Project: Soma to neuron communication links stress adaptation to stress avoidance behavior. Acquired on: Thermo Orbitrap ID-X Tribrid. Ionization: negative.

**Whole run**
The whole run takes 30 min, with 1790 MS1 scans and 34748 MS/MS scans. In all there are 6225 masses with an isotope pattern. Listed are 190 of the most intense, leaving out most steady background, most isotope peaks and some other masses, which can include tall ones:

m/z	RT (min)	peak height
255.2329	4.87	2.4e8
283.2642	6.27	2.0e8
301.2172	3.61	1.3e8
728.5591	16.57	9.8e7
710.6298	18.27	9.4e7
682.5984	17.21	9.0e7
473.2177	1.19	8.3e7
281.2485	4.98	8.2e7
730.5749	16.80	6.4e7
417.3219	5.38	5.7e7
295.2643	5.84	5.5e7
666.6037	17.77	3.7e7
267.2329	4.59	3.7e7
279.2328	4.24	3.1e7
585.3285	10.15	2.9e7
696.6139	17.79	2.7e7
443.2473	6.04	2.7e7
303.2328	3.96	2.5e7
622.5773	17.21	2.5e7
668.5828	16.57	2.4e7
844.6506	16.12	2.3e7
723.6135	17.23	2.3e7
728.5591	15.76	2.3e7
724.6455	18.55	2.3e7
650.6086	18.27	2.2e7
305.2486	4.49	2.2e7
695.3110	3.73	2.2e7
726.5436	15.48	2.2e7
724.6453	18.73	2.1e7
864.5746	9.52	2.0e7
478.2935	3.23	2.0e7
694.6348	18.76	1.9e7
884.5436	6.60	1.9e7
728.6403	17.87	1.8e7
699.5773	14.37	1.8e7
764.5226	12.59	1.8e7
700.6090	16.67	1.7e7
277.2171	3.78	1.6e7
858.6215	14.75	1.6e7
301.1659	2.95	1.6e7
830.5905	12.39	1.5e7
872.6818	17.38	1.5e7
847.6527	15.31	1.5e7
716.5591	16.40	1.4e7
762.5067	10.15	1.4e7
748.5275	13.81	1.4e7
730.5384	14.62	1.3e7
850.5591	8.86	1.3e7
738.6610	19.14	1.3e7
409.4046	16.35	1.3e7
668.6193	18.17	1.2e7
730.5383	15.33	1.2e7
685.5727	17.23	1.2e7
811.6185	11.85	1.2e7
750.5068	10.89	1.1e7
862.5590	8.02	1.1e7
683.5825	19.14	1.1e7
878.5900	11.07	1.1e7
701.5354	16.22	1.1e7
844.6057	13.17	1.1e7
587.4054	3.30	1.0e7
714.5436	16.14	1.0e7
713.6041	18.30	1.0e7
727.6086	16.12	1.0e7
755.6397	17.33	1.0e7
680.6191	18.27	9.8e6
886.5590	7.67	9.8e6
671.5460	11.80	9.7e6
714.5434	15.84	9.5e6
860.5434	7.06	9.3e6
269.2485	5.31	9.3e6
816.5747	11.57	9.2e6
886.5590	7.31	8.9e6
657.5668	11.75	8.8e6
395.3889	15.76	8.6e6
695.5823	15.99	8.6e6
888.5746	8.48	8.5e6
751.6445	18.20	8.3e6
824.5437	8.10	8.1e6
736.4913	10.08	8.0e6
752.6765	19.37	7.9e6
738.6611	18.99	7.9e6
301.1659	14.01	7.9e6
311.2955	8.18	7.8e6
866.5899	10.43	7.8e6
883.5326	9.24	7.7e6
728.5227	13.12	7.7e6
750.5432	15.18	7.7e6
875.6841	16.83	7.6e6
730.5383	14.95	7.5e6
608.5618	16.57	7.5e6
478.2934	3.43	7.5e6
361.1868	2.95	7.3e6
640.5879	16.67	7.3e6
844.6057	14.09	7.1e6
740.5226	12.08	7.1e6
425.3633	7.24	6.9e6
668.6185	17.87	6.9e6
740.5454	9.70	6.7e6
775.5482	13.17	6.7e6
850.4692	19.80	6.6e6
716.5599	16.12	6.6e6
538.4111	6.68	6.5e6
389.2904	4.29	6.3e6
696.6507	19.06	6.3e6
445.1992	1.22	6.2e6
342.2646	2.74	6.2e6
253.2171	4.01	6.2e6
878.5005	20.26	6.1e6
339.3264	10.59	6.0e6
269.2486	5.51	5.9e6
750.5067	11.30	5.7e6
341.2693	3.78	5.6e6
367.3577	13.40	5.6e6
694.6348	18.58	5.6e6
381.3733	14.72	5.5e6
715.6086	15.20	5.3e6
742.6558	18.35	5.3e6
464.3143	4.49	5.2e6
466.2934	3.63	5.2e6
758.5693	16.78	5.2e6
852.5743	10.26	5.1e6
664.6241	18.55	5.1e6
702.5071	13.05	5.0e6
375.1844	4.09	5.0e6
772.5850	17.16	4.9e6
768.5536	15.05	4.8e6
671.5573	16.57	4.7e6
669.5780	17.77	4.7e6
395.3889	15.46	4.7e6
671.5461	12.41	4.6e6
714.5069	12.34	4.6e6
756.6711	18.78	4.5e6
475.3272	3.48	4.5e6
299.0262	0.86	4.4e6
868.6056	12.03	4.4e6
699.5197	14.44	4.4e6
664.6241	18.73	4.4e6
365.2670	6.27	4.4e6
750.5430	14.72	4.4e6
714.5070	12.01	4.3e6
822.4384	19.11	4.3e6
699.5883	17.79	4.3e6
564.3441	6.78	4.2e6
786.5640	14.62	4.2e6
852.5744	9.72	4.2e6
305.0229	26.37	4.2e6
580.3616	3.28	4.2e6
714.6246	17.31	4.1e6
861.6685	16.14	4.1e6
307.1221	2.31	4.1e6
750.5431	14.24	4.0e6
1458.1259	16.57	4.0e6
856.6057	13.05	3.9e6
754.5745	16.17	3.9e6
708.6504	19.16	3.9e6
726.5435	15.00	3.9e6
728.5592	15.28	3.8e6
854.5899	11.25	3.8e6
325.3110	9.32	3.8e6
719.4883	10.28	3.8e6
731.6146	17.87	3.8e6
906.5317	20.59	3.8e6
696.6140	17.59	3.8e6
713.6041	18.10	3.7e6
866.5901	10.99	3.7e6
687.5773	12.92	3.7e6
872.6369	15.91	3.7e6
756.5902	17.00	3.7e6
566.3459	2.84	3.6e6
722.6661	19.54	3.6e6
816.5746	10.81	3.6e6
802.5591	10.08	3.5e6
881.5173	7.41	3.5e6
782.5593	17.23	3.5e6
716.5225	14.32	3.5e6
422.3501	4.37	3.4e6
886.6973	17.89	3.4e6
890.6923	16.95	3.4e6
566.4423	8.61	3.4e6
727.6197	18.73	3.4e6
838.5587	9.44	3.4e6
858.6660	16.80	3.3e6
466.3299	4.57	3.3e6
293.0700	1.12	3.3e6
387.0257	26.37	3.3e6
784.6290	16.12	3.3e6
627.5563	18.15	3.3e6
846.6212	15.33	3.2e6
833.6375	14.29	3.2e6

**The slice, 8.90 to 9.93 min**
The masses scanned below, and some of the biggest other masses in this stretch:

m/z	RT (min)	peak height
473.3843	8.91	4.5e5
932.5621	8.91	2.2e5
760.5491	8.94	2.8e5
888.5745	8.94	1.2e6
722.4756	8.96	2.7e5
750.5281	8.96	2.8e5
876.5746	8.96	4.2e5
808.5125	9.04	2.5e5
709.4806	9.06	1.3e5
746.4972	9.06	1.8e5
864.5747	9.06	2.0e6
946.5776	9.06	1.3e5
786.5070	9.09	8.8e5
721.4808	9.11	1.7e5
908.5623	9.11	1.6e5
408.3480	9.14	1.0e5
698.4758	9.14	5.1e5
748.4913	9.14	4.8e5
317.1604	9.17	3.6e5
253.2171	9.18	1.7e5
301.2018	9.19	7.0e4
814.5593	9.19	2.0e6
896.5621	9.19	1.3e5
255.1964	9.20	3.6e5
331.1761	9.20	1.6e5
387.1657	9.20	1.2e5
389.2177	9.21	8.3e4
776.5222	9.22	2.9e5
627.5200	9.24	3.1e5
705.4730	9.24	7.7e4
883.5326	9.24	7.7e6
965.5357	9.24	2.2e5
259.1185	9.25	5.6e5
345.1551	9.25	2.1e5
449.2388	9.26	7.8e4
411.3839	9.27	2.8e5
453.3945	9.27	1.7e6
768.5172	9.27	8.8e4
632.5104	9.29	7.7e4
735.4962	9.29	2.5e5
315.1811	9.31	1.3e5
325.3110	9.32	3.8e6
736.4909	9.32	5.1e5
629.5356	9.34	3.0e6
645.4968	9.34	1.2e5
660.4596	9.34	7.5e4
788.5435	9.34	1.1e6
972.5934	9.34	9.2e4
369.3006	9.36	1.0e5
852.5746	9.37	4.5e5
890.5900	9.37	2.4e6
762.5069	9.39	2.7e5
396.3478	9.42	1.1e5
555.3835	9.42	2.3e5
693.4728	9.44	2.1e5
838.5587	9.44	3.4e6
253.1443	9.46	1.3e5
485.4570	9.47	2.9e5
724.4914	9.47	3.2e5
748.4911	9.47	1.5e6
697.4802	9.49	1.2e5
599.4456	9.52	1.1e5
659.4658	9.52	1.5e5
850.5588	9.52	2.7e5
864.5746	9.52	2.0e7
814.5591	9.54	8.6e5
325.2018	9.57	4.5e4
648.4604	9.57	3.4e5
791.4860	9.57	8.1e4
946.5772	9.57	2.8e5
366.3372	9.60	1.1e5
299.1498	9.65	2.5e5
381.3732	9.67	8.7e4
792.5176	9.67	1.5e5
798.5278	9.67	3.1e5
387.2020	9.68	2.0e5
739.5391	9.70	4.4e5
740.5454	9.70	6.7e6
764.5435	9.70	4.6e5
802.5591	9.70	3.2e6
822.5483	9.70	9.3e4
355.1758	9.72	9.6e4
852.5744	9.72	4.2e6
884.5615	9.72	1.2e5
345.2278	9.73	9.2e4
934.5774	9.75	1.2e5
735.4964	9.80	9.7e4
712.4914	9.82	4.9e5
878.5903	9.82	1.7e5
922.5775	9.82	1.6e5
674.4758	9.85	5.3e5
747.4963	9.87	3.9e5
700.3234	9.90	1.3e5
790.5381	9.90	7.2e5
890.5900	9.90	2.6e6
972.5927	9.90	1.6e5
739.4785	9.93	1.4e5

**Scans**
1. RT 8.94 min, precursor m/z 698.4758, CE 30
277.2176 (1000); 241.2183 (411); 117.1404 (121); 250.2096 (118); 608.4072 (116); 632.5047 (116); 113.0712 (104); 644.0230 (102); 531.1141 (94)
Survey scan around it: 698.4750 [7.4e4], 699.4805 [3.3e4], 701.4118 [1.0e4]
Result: Tentative composition C38H69NO8P-.
Assigned peaks: 277.2176 C18H29O2-; 608.4072 C34H59NO6P- loss of C4H10O2

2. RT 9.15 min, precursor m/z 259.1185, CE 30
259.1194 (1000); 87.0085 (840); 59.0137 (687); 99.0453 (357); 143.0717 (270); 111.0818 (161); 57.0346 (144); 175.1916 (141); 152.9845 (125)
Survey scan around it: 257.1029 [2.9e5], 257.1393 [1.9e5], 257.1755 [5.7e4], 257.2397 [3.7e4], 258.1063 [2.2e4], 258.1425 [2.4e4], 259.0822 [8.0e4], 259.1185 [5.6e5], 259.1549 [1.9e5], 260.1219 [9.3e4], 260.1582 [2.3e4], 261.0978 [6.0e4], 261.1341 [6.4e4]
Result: Ion formula C12H19O6-; adduct and structure open. Estimated probability 1.00.
Assigned peaks: 57.0346 C3H5O-; 59.0137 C2H3O2-; 87.0085 C3H3O3- loss of C9H16O3; 99.0453 C5H7O2- loss of C7H12O4; 111.0818 C7H11O- loss of C5H8O5; 143.0717 C7H11O3- loss of C5H8O3; 259.1194 C12H19O6- (precursor)

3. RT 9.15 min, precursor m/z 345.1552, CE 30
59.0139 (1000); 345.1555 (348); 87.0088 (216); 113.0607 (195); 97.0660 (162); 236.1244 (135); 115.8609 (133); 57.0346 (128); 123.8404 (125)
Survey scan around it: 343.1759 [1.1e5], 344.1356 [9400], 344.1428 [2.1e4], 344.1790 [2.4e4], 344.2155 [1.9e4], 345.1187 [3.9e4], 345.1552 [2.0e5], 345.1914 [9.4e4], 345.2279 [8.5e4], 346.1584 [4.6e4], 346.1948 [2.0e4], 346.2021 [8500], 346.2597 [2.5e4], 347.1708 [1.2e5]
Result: Ion formula C16H25O8-; adduct and structure open. Estimated probability 0.97.
Assigned peaks: 57.0346 C3H5O-; 59.0139 C2H3O2-; 87.0088 C3H3O3-; 97.0660 C6H9O-; 113.0607 C6H9O2-; 345.1555 C16H25O8- (precursor)

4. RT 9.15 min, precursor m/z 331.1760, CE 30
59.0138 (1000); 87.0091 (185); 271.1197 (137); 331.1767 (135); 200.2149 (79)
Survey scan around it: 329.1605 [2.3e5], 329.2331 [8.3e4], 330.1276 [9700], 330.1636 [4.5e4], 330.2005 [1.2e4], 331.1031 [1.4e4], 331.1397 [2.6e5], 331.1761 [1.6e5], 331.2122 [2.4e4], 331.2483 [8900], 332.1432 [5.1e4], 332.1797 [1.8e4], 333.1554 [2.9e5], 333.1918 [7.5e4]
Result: Ion formula C16H27O7-; adduct and structure open. Estimated probability 0.98.
Assigned peaks: 59.0138 C2H3O2-; 87.0091 C3H3O3-; 331.1767 C16H27O7- (precursor)

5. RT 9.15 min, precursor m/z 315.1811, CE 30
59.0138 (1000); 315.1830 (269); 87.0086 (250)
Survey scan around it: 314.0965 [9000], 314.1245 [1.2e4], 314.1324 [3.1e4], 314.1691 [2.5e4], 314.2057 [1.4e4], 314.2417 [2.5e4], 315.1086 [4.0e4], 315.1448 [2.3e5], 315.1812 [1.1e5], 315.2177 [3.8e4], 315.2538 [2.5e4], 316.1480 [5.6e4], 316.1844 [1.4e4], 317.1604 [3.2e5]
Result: Ion formula C16H27O6-; adduct and structure open. Estimated probability 0.99.
Assigned peaks: 59.0138 C2H3O2-; 87.0086 C3H3O3-; 315.1830 C16H27O6- (precursor)

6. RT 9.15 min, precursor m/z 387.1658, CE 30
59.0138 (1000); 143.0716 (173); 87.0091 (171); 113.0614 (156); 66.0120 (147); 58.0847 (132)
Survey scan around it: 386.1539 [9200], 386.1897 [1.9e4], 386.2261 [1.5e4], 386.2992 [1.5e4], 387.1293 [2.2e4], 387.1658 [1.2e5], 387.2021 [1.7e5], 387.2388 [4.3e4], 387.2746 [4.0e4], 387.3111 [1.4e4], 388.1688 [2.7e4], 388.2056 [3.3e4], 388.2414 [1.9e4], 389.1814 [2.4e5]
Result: Ion formula C18H27O9-; adduct and structure open. Estimated probability 0.98.
Assigned peaks: 59.0138 C2H3O2-; 66.0120 C4H2O-•; 87.0091 C3H3O3-; 113.0614 C6H9O2-; 143.0716 C7H11O3-

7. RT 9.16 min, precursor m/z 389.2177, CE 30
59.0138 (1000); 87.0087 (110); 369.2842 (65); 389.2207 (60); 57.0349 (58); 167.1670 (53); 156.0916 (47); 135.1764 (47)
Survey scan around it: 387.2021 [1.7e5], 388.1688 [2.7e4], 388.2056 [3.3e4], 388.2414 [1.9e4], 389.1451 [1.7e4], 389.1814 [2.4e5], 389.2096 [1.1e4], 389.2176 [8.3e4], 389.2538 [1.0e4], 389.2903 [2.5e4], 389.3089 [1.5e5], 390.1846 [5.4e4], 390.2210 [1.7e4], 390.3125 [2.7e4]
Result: Ion formula C19H33O8-; adduct and structure open. Estimated probability 0.95.
Assigned peaks: 57.0349 C3H5O-; 59.0138 C2H3O2-; 87.0087 C3H3O3-; 389.2207 C19H33O8- (precursor)

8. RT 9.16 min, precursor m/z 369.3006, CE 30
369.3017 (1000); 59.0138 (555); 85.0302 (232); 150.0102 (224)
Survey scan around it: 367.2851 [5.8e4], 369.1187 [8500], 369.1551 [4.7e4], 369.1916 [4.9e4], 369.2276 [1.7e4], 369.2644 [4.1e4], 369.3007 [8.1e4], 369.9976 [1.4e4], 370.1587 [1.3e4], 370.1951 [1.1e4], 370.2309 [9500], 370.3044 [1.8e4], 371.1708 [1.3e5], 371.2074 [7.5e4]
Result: Ion formula C22H41O4-; adduct and structure open. Estimated probability 0.99.
Assigned peaks: 59.0138 C2H3O2-; 85.0302 C4H5O2-; 369.3017 C22H41O4- (precursor)

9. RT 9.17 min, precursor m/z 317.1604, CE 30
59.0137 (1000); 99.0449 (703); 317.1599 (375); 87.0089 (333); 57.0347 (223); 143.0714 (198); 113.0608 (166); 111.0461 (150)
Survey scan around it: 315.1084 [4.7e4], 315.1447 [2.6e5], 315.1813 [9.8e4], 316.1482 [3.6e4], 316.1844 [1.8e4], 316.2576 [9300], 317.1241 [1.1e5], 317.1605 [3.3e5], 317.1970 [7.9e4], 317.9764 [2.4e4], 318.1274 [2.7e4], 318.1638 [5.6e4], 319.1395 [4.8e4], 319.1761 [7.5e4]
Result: Ion formula C15H25O7-; adduct and structure open. Estimated probability 0.92.
Assigned peaks: 57.0347 C3H5O-; 59.0137 C2H3O2-; 87.0089 C3H3O3-; 99.0449 C5H7O2-; 111.0461 C6H7O2-; 113.0608 C6H9O2-; 143.0714 C7H11O3- loss of C8H14O4; 317.1599 C15H25O7- (precursor)

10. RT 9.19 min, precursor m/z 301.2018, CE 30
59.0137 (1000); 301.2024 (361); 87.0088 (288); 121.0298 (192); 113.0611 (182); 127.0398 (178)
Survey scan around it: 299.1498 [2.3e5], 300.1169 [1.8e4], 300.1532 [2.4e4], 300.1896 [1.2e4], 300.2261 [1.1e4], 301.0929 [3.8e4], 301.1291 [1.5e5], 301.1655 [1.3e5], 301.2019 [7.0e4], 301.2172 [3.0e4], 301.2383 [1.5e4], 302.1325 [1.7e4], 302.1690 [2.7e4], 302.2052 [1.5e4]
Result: Ion formula C16H29O5-; adduct and structure open. Estimated probability 0.97.
Assigned peaks: 59.0137 C2H3O2-; 87.0088 C3H3O3-; 113.0611 C6H9O2- loss of C10H20O3; 121.0298 C7H5O2-; 127.0398 C6H7O3- loss of C10H22O2; 301.2024 C16H29O5- (precursor)

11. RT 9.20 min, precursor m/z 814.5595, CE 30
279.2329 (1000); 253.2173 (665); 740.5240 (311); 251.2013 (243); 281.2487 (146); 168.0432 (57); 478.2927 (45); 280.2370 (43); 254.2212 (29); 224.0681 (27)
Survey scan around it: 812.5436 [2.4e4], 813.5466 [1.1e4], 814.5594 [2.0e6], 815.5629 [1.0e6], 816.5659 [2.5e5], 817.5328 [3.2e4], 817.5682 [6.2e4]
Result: PC 16:1_18:2, C42H78NO8P, [M+CH3COO]-; phosphatidylcholine by its class-specific fragments. Double-bond positions are not determined.
Assigned peaks: 168.0432 C4H11NO4P-; 251.2013 C16H27O2-; 253.2173 C16H29O2-; 279.2329 C18H31O2-; 281.2487 C18H33O2-; 478.2927 C23H45NO7P-; 740.5240 C41H75NO8P- loss of C3H6O2

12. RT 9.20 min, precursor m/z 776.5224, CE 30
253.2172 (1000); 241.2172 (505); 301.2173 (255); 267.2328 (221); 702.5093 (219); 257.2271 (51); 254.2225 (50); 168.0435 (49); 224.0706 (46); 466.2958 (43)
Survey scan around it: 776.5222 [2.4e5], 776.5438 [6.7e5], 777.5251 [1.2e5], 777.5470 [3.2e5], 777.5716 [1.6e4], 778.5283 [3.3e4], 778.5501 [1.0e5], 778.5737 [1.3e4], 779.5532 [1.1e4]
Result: Appears at about the same time as scan 11, and together they fit one molecule, C42H78NO8P, as [M+CH3COO]- there and [M+Na-2H]- here. Going by this scan only: Likely formula C44H76NO8P ([M-H]-, ion C44H75NO8P-). Estimated probability 0.95. Likely class: Glycerophospholipids.
Assigned peaks: 168.0435 C4H11NO4P-; 224.0706 C14H10NO2-; 241.2172 C15H29O2-; 253.2172 C16H29O2-; 257.2271 C19H29-; 267.2328 C17H31O2-; 301.2173 C20H29O2-; 466.2958 C29H40NO4-

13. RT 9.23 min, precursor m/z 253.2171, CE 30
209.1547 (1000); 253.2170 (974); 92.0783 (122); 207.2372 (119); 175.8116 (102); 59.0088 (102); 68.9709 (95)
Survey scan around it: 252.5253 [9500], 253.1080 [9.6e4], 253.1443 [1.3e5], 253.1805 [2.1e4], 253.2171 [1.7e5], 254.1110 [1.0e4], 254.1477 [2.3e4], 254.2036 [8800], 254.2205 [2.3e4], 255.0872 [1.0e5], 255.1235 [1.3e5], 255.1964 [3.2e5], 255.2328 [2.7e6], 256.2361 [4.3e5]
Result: Ion formula C16H29O2-; adduct and structure open. May be an in-source fragment. Estimated probability 0.95.
Assigned peaks: 209.1547 C13H21O2- loss of C3H8; 253.2170 C16H29O2- (precursor)

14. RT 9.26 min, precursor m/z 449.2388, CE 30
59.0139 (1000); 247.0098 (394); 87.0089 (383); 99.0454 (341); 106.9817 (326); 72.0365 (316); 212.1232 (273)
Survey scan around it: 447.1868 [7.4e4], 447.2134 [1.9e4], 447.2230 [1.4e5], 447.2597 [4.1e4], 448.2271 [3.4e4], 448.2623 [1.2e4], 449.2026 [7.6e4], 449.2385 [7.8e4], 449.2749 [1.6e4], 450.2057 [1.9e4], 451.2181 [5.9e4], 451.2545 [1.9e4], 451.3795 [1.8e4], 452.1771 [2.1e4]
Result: Ion formula C21H37O10-; adduct and structure open. Another ion of the same compound would help confirm this. Estimated probability 0.92.
Assigned peaks: 59.0139 C2H3O2-; 87.0089 C3H3O3-; 99.0454 C5H7O2-; 247.0098 C8H7O9-

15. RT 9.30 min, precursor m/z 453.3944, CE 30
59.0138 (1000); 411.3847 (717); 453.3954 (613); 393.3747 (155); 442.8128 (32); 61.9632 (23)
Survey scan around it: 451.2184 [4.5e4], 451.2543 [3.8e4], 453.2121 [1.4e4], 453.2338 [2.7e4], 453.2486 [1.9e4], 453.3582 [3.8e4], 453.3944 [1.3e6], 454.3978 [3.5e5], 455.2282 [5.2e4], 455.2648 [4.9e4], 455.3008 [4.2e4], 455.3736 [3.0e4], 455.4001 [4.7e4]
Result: Ion formula C28H53O4-; adduct and structure open. Estimated probability 1.00. Likely class: Fatty Acyls.
Assigned peaks: 59.0138 C2H3O2-; 393.3747 C26H49O2- loss of C2H4O2; 411.3847 C26H51O3- loss of C2H2O; 453.3954 C28H53O4- (precursor)

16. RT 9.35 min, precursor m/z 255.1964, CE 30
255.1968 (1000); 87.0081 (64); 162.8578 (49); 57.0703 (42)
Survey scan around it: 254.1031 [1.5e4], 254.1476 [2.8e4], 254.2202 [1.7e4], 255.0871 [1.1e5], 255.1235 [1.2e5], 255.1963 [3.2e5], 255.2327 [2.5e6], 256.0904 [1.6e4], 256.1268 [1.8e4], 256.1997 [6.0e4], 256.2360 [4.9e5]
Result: Ion formula C15H27O3-; adduct and structure open. Estimated probability 0.96.
Assigned peaks: 57.0703 C4H9- loss of C11H18O3; 87.0081 C3H3O3- loss of C12H24; 255.1968 C15H27O3- (precursor)

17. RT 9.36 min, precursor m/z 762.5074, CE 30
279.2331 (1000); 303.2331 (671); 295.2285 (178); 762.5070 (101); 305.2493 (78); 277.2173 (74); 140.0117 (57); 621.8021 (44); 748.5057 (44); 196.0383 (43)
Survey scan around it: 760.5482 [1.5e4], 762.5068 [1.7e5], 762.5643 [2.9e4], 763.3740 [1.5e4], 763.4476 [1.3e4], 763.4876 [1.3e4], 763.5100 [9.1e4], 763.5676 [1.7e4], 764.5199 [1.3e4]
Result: PE 18:2_20:4, C43H74NO8P, [M-H]-; phosphatidylethanolamine by its class-specific fragments.
Assigned peaks: 140.0117 C2H7NO4P-; 196.0383 C5H11NO5P-; 277.2173 C18H29O2-; 279.2331 C18H31O2-; 295.2285 C18H31O3-; 303.2331 C20H31O2-; 305.2493 C20H33O2-; 762.5070 C43H73NO8P- (precursor)

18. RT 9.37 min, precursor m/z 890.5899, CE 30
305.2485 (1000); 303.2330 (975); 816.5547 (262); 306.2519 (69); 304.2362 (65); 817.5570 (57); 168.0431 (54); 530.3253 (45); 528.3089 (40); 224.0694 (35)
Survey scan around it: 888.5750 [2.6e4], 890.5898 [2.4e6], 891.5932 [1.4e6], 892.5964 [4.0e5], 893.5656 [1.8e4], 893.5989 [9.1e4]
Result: [M+CH3COO]- of PC 20:3_20:4, C48H82NO8P (rule-based lipid annotation). Double-bond positions are not determined.
Assigned peaks: 168.0431 C4H11NO4P-; 303.2330 C20H31O2-; 305.2485 C20H33O2-; 528.3089 C27H47NO7P-; 530.3253 C27H49NO7P-; 816.5547 C47H79NO8P- loss of C3H6O2

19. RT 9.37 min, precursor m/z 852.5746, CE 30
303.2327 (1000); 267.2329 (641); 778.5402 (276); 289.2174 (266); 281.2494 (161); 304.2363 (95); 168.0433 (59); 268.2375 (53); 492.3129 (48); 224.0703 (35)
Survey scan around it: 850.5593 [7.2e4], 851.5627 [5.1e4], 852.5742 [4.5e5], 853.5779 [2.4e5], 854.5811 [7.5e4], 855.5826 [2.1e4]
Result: PC 17:1_20:4, C45H80NO8P, [M+CH3COO]-; phosphatidylcholine by its class-specific fragments. Chain lengths come from the fragments; sn-positions and double-bond positions are open.
Assigned peaks: 168.0433 C4H11NO4P-; 267.2329 C17H31O2-; 281.2494 C18H33O2-; 289.2174 C19H29O2-; 303.2327 C20H31O2-; 778.5402 C44H77NO8P- loss of C3H6O2

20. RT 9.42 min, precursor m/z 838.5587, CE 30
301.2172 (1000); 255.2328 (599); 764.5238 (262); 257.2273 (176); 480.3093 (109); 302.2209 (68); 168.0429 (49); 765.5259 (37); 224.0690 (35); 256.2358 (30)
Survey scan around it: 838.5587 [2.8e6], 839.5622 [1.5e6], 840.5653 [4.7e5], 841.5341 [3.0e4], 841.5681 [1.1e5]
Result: PC 16:0_20:5, C44H78NO8P, [M+CH3COO]-; phosphatidylcholine by its class-specific fragments.
Assigned peaks: 168.0429 C4H11NO4P-; 255.2328 C16H31O2-; 257.2273 C19H29-; 301.2172 C20H29O2-; 480.3093 C23H47NO7P-; 764.5238 C43H75NO8P- loss of C3H6O2

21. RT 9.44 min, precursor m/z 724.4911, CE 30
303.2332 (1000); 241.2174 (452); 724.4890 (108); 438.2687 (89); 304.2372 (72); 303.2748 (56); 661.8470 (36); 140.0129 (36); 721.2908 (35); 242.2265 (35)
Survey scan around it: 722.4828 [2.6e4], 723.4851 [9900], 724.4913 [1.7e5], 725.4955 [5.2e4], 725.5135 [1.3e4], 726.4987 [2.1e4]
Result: Lipid: PE 15:0_20:4 (C40H72NO8P, [M-H]-). Double-bond positions are not determined.
Assigned peaks: 241.2174 C15H29O2-; 303.2332 C20H31O2-; 724.4890 C40H71NO8P- (precursor)

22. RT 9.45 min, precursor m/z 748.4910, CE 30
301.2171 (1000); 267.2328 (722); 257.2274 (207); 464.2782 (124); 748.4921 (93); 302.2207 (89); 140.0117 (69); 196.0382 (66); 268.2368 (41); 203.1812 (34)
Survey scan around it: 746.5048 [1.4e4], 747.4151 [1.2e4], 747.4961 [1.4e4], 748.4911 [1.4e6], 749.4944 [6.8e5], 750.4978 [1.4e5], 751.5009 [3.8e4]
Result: Lipid: PE 17:1_20:5 (C42H72NO8P, [M-H]-). Chain lengths come from the fragments; sn-positions and double-bond positions are open.
Assigned peaks: 140.0117 C2H7NO4P-; 196.0382 C5H11NO5P-; 257.2274 C19H29-; 267.2328 C17H31O2-; 301.2171 C20H29O2-; 464.2782 C22H43NO7P-; 748.4921 C42H71NO8P- (precursor)

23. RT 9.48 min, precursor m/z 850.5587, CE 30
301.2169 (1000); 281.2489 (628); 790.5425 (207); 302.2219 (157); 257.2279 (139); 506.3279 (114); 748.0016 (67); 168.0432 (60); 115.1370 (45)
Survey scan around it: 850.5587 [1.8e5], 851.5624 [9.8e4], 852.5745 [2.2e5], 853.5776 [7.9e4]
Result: Fragments are those of a phosphatidylcholine. Mass fits PC 18:1_20:5, C46H80NO8P, as [M+HCOO]-.
Assigned peaks: 168.0432 C4H11NO4P-; 257.2279 C19H29-; 281.2489 C18H33O2-; 301.2169 C20H29O2-

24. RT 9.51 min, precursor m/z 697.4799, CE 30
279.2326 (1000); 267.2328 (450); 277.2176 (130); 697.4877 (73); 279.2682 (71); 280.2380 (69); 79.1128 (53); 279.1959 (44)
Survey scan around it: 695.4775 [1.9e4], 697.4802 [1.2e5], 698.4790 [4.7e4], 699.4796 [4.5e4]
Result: Likely formula C39H71O8P ([M-H]-, ion C39H70O8P-). Estimated probability 0.99. Likely class: Glycerophospholipids.
Assigned peaks: 267.2328 C17H31O2-; 277.2176 C18H29O2-; 279.1959 C17H27O3-; 279.2326 C18H31O2-; 279.2682 C19H35O-; 697.4877 C39H70O8P- (precursor)
Structure candidates for C39H71O8P [M-H]-, most likely first: 0.44 CCCCCC=CCC=CCCCCCCCC(=O)OC(COC(=O)CCCCCCCC=CCCCCCCC)COP(=O)(O)OC; 0.07 CCC=CCC=CCC=CCCCCCCCCCC(=O)OC(COC(=O)CCCCCCCCCCCCCC)COP(=O)(O)OC; 0.04 CCCCC=CCC=CCCCCCCCC(=O)OC(COC(=O)CCCCCCCC=CCCCCCCCC)COP(=O)(O)OC; 0.45 not listed

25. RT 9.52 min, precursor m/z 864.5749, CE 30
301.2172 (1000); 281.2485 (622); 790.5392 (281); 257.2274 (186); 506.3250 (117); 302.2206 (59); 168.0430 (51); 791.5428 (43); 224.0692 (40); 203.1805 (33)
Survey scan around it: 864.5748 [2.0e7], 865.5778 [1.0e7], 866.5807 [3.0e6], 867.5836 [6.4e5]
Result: [M+CH3COO]- of PC 18:1_20:5, C46H80NO8P (rule-based lipid annotation). Double-bond positions are not determined.
Assigned peaks: 168.0430 C4H11NO4P-; 257.2274 C19H29-; 281.2485 C18H33O2-; 301.2172 C20H29O2-; 506.3250 C25H49NO7P-; 790.5392 C45H77NO8P- loss of C3H6O2

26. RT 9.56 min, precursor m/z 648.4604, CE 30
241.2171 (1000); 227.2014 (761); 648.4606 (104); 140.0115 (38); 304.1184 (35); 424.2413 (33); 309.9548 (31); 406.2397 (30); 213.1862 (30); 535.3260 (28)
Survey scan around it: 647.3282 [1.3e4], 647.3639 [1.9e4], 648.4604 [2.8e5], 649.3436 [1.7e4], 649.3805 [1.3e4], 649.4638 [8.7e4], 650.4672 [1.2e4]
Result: Fragments are those of a phosphatidylethanolamine. Mass fits PE 14:0_15:0, C34H68NO8P, as [M-H]-.
Assigned peaks: 227.2014 C14H27O2-; 241.2171 C15H29O2-; 648.4606 C34H67NO8P- (precursor)

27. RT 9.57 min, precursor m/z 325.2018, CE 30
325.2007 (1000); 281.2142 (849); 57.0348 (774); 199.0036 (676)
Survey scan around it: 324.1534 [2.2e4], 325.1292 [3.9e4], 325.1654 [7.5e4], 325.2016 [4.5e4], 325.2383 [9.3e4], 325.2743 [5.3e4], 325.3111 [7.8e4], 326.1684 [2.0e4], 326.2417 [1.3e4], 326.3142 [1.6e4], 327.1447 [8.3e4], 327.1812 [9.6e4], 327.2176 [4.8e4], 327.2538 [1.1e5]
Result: Tentative composition C18H29O5-. The spectrum may be mixed.

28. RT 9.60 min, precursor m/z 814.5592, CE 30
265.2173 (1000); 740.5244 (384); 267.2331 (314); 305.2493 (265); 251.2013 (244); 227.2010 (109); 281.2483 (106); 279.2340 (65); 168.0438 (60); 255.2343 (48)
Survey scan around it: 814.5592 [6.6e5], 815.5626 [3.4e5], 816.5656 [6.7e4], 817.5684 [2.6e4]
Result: Fragments are those of a phosphatidylcholine. Mass fits PC 34:3, C42H78NO8P, as [M+CH3COO]-.
Assigned peaks: 168.0438 C4H11NO4P-; 227.2010 C14H27O2-; 251.2013 C16H27O2-; 265.2173 C17H29O2-; 267.2331 C17H31O2-; 281.2483 C18H33O2-; 305.2493 C20H33O2-; 740.5244 C41H75NO8P- loss of C3H6O2

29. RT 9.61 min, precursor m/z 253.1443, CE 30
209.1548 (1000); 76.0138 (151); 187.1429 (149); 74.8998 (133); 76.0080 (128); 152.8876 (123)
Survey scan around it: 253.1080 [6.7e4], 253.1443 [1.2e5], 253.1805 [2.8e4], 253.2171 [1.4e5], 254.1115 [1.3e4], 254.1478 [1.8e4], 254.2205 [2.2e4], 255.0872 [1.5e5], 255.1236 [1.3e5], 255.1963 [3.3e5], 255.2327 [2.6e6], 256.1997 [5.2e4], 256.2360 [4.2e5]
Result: Likely formula C14H22O4 ([M-H]-, ion C14H21O4-). Estimated probability 0.95.
Assigned peaks: 209.1548 C13H21O2- loss of CO2
Structure candidates for C14H22O4 [M-H]-, most likely first: 0.26 C=C1C(=O)OC(CCCCCCCC)C1C(=O)O; 0.03 4-methyl-2-octyl-5-oxo-2H-furan-3-carboxylic acid, CCCCCCCCC1OC(=O)C(C)=C1C(=O)O; 0.71 not listed

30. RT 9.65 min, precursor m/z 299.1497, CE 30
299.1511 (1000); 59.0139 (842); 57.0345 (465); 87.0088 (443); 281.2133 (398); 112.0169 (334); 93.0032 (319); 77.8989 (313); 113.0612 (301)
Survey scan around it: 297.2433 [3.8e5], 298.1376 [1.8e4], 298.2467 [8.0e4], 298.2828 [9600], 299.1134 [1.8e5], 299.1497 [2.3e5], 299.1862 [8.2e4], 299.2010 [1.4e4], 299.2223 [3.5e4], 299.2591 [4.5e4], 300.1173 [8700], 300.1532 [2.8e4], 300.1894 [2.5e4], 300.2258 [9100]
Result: Ion formula C15H23O6-; adduct and structure open. Estimated probability 0.98.
Assigned peaks: 57.0345 C3H5O-; 59.0139 C2H3O2-; 87.0088 C3H3O3-; 112.0169 C5H4O3-•; 113.0612 C6H9O2- loss of C9H14O4; 299.1511 C15H23O6- (precursor)

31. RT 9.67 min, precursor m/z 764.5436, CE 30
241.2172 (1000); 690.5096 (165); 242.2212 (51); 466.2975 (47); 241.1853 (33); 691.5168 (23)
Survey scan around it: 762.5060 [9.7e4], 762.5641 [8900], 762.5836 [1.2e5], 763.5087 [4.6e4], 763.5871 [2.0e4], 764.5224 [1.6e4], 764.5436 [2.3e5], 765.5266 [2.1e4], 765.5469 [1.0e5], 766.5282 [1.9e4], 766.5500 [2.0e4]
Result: phosphatidylcholine; PC 15:0_15:0; C38H76NO8P; [M+CH3COO]-. The spectrum gives chain length, not branching or attachment site.
Assigned peaks: 241.2172 C15H29O2-; 690.5096 C37H73NO8P- loss of C3H6O2

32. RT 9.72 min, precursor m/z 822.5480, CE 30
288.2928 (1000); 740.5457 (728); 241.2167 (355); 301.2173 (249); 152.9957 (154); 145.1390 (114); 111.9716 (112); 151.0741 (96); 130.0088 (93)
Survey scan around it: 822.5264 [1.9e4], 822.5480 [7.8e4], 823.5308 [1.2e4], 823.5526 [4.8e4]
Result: Tentative composition C42H81NO12P-. Another ion of the same compound would help confirm this. Estimated probability 0.81.
Assigned peaks: 152.9957 C3H6O5P-; 241.2167 C15H29O2-; 301.2173 C20H29O2-; 740.5457 C38H79NO10P- loss of C4H2O2

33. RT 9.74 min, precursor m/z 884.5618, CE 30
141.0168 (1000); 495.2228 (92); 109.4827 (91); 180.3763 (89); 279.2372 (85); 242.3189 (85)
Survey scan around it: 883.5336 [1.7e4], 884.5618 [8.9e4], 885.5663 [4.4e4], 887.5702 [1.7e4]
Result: Tentative composition C47H83NO12P-. Another ion of the same compound would help confirm this. Some main peaks are unassigned, so the spectrum may be mixed.

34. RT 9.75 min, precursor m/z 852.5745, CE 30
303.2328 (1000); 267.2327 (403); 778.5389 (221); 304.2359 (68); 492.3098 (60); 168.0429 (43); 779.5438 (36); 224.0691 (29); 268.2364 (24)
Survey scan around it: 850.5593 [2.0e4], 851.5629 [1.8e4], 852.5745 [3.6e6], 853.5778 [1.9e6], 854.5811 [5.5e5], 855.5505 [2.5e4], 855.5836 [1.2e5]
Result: The fragments point to phosphatidylcholine: PC 17:1_20:4, C45H80NO8P, [M+CH3COO]-.
Assigned peaks: 168.0429 C4H11NO4P-; 267.2327 C17H31O2-; 303.2328 C20H31O2-; 492.3098 C24H47NO7P-; 778.5389 C44H77NO8P- loss of C3H6O2

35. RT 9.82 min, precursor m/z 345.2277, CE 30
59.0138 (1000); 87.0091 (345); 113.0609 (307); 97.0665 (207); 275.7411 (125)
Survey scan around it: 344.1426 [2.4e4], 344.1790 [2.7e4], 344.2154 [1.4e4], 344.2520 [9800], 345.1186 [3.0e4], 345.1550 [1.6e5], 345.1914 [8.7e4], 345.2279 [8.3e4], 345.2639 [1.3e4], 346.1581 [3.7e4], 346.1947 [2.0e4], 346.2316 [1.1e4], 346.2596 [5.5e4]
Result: Ion formula C18H33O6-; adduct and structure open. Estimated probability 0.99.
Assigned peaks: 59.0138 C2H3O2-; 87.0091 C3H3O3-; 97.0665 C6H9O-; 113.0609 C6H9O2-

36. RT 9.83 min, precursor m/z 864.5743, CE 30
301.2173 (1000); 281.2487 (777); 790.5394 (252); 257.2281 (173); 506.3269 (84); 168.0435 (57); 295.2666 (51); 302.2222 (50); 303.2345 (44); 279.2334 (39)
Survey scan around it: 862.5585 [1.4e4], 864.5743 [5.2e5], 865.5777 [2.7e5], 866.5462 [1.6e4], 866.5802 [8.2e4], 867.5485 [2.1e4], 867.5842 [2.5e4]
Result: PC 18:1_20:5, C46H80NO8P, [M+CH3COO]-; phosphatidylcholine by its class-specific fragments.
Assigned peaks: 168.0435 C4H11NO4P-; 257.2281 C19H29-; 281.2487 C18H33O2-; 301.2173 C20H29O2-; 790.5394 C45H77NO8P- loss of C3H6O2

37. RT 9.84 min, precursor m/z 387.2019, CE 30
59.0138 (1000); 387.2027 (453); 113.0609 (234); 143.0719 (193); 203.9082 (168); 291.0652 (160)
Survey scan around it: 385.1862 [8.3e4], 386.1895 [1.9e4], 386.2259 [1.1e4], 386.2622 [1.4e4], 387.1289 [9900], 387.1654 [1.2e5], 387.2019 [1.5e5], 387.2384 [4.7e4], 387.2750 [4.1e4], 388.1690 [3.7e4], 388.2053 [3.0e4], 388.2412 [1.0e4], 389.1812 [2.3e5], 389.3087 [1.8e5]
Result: Ion formula C19H31O8-; adduct and structure open. Estimated probability 0.98.
Assigned peaks: 59.0138 C2H3O2-; 113.0609 C6H9O2-; 143.0719 C7H11O3-; 387.2027 C19H31O8- (precursor)

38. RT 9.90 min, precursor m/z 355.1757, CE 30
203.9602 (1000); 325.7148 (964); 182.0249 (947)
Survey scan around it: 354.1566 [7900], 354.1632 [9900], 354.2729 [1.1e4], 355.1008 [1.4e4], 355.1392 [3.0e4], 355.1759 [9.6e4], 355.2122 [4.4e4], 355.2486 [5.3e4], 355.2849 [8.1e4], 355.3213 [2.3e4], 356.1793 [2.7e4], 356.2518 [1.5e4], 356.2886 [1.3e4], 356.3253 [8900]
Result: Tentative composition C18H27O7-. This scan alone may not settle the call. The spectrum may be mixed.

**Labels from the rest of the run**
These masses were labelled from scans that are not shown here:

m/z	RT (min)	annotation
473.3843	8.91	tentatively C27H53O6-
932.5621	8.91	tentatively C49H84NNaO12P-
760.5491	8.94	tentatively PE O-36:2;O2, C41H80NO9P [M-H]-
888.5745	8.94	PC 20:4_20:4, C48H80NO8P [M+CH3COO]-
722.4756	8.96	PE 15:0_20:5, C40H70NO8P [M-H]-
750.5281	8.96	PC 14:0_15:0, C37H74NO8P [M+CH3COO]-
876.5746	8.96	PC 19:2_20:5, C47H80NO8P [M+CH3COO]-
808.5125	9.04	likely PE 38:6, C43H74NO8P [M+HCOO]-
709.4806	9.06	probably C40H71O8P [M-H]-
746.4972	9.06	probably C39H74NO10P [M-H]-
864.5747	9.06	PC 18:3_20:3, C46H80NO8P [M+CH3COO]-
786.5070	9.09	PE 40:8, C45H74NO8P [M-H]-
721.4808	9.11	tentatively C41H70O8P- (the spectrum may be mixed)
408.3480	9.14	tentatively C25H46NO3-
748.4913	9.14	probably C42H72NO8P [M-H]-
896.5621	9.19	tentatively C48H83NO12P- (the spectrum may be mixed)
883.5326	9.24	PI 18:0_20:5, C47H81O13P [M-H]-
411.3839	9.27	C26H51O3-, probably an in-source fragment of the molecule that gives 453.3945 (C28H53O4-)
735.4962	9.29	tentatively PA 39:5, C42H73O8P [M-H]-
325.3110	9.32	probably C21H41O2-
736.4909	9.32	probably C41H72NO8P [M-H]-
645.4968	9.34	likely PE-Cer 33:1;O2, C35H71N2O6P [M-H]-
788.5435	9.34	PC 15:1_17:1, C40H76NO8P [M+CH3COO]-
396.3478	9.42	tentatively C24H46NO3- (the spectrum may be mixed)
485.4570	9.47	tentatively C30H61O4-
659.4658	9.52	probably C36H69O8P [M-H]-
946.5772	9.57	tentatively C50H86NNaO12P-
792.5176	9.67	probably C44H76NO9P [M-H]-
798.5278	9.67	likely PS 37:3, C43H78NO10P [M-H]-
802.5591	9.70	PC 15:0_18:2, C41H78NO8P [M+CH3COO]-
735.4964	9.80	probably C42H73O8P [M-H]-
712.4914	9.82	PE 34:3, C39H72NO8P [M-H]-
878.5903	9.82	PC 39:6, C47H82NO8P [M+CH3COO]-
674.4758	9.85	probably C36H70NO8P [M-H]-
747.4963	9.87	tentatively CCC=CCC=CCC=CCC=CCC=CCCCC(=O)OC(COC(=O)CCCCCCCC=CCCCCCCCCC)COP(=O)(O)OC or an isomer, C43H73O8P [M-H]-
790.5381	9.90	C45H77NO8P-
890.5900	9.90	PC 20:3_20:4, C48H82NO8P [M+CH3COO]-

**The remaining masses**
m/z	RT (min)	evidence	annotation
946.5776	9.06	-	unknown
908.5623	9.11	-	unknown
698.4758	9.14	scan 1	tentatively C38H69NO8P-
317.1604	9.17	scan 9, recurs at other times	C15H25O7- (perhaps background, or a peak's tail)
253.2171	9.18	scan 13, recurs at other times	C16H29O2- (perhaps background, or a peak's tail)
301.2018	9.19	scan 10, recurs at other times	C16H29O5- (perhaps background, or a peak's tail)
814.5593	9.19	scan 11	PC 16:1_18:2, C42H78NO8P [M+CH3COO]-
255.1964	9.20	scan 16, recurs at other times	C15H27O3- (perhaps background, or a peak's tail)
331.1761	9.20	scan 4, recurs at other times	C16H27O7- (perhaps background, or a peak's tail)
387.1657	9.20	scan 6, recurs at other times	C18H27O9- (perhaps background, or a peak's tail)
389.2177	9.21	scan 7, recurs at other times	C19H33O8- (perhaps background, or a peak's tail)
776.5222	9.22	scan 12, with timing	probably C44H76NO8P [M-H]-, though it may just be [M+Na-2H]- of the molecule that gives 814.5593 (PC 16:1_18:2)
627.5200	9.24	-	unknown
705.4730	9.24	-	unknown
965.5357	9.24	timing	probably [M-H+CH3COONa]- of the molecule that gives 883.5326 (PI 18:0_20:5)
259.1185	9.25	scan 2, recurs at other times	C12H19O6- (perhaps background, or a peak's tail)
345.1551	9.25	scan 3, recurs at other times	C16H25O8- (perhaps background, or a peak's tail)
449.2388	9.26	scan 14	probably C21H37O10-
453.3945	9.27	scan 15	C28H53O4-
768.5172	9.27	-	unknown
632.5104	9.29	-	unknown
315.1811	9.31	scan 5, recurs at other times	C16H27O6- (perhaps background, or a peak's tail)
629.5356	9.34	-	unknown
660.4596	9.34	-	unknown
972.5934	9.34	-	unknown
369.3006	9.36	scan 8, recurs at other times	C22H41O4- (perhaps background, or a peak's tail)
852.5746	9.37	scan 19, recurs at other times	PC 17:1_20:4, C45H80NO8P [M+CH3COO]- (perhaps background, or a peak's tail)
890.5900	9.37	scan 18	PC 20:3_20:4, C48H82NO8P [M+CH3COO]-
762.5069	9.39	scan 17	PE 18:2_20:4, C43H74NO8P [M-H]-
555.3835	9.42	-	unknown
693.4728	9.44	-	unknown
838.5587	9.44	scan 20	PC 16:0_20:5, C44H78NO8P [M+CH3COO]-
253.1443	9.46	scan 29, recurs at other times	probably C14H22O4 [M-H]- (perhaps background, or a peak's tail)
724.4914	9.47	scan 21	PE 15:0_20:4, C40H72NO8P [M-H]-
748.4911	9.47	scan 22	PE 17:1_20:5, C42H72NO8P [M-H]-
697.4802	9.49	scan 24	probably C39H71O8P [M-H]-
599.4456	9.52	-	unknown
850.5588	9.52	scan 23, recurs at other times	PC 18:1_20:5, C46H80NO8P [M+HCOO]- (perhaps background, or a peak's tail)
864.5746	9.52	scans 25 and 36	PC 18:1_20:5, C46H80NO8P [M+CH3COO]-
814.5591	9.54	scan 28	PC 34:3, C42H78NO8P [M+CH3COO]-
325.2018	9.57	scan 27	tentatively C18H29O5- (the spectrum may be mixed)
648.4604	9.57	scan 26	PE 14:0_15:0, C34H68NO8P [M-H]-
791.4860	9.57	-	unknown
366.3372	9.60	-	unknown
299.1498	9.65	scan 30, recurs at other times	C15H23O6- (perhaps background, or a peak's tail)
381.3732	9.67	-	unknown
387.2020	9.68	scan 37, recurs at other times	C19H31O8- (perhaps background, or a peak's tail)
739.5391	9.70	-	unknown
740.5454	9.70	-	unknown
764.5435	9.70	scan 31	PC 15:0_15:0, C38H76NO8P [M+CH3COO]-
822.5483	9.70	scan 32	tentatively C42H81NO12P-
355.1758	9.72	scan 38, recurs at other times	tentatively C18H27O7- (the spectrum may be mixed) (perhaps background, or a peak's tail)
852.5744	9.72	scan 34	PC 17:1_20:4, C45H80NO8P [M+CH3COO]-
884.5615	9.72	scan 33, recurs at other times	tentatively C47H83NO12P- (the spectrum may be mixed) (perhaps background, or a peak's tail)
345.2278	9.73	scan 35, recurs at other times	C18H33O6- (perhaps background, or a peak's tail)
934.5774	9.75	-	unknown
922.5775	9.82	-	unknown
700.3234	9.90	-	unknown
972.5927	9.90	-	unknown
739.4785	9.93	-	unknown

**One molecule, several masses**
- At 9.24 min, 2 masses probably come from one molecule, PI 18:0_20:5 (C47H81O13P): 883.5326 [M-H]- and 965.5357 [M-H+CH3COONa]-.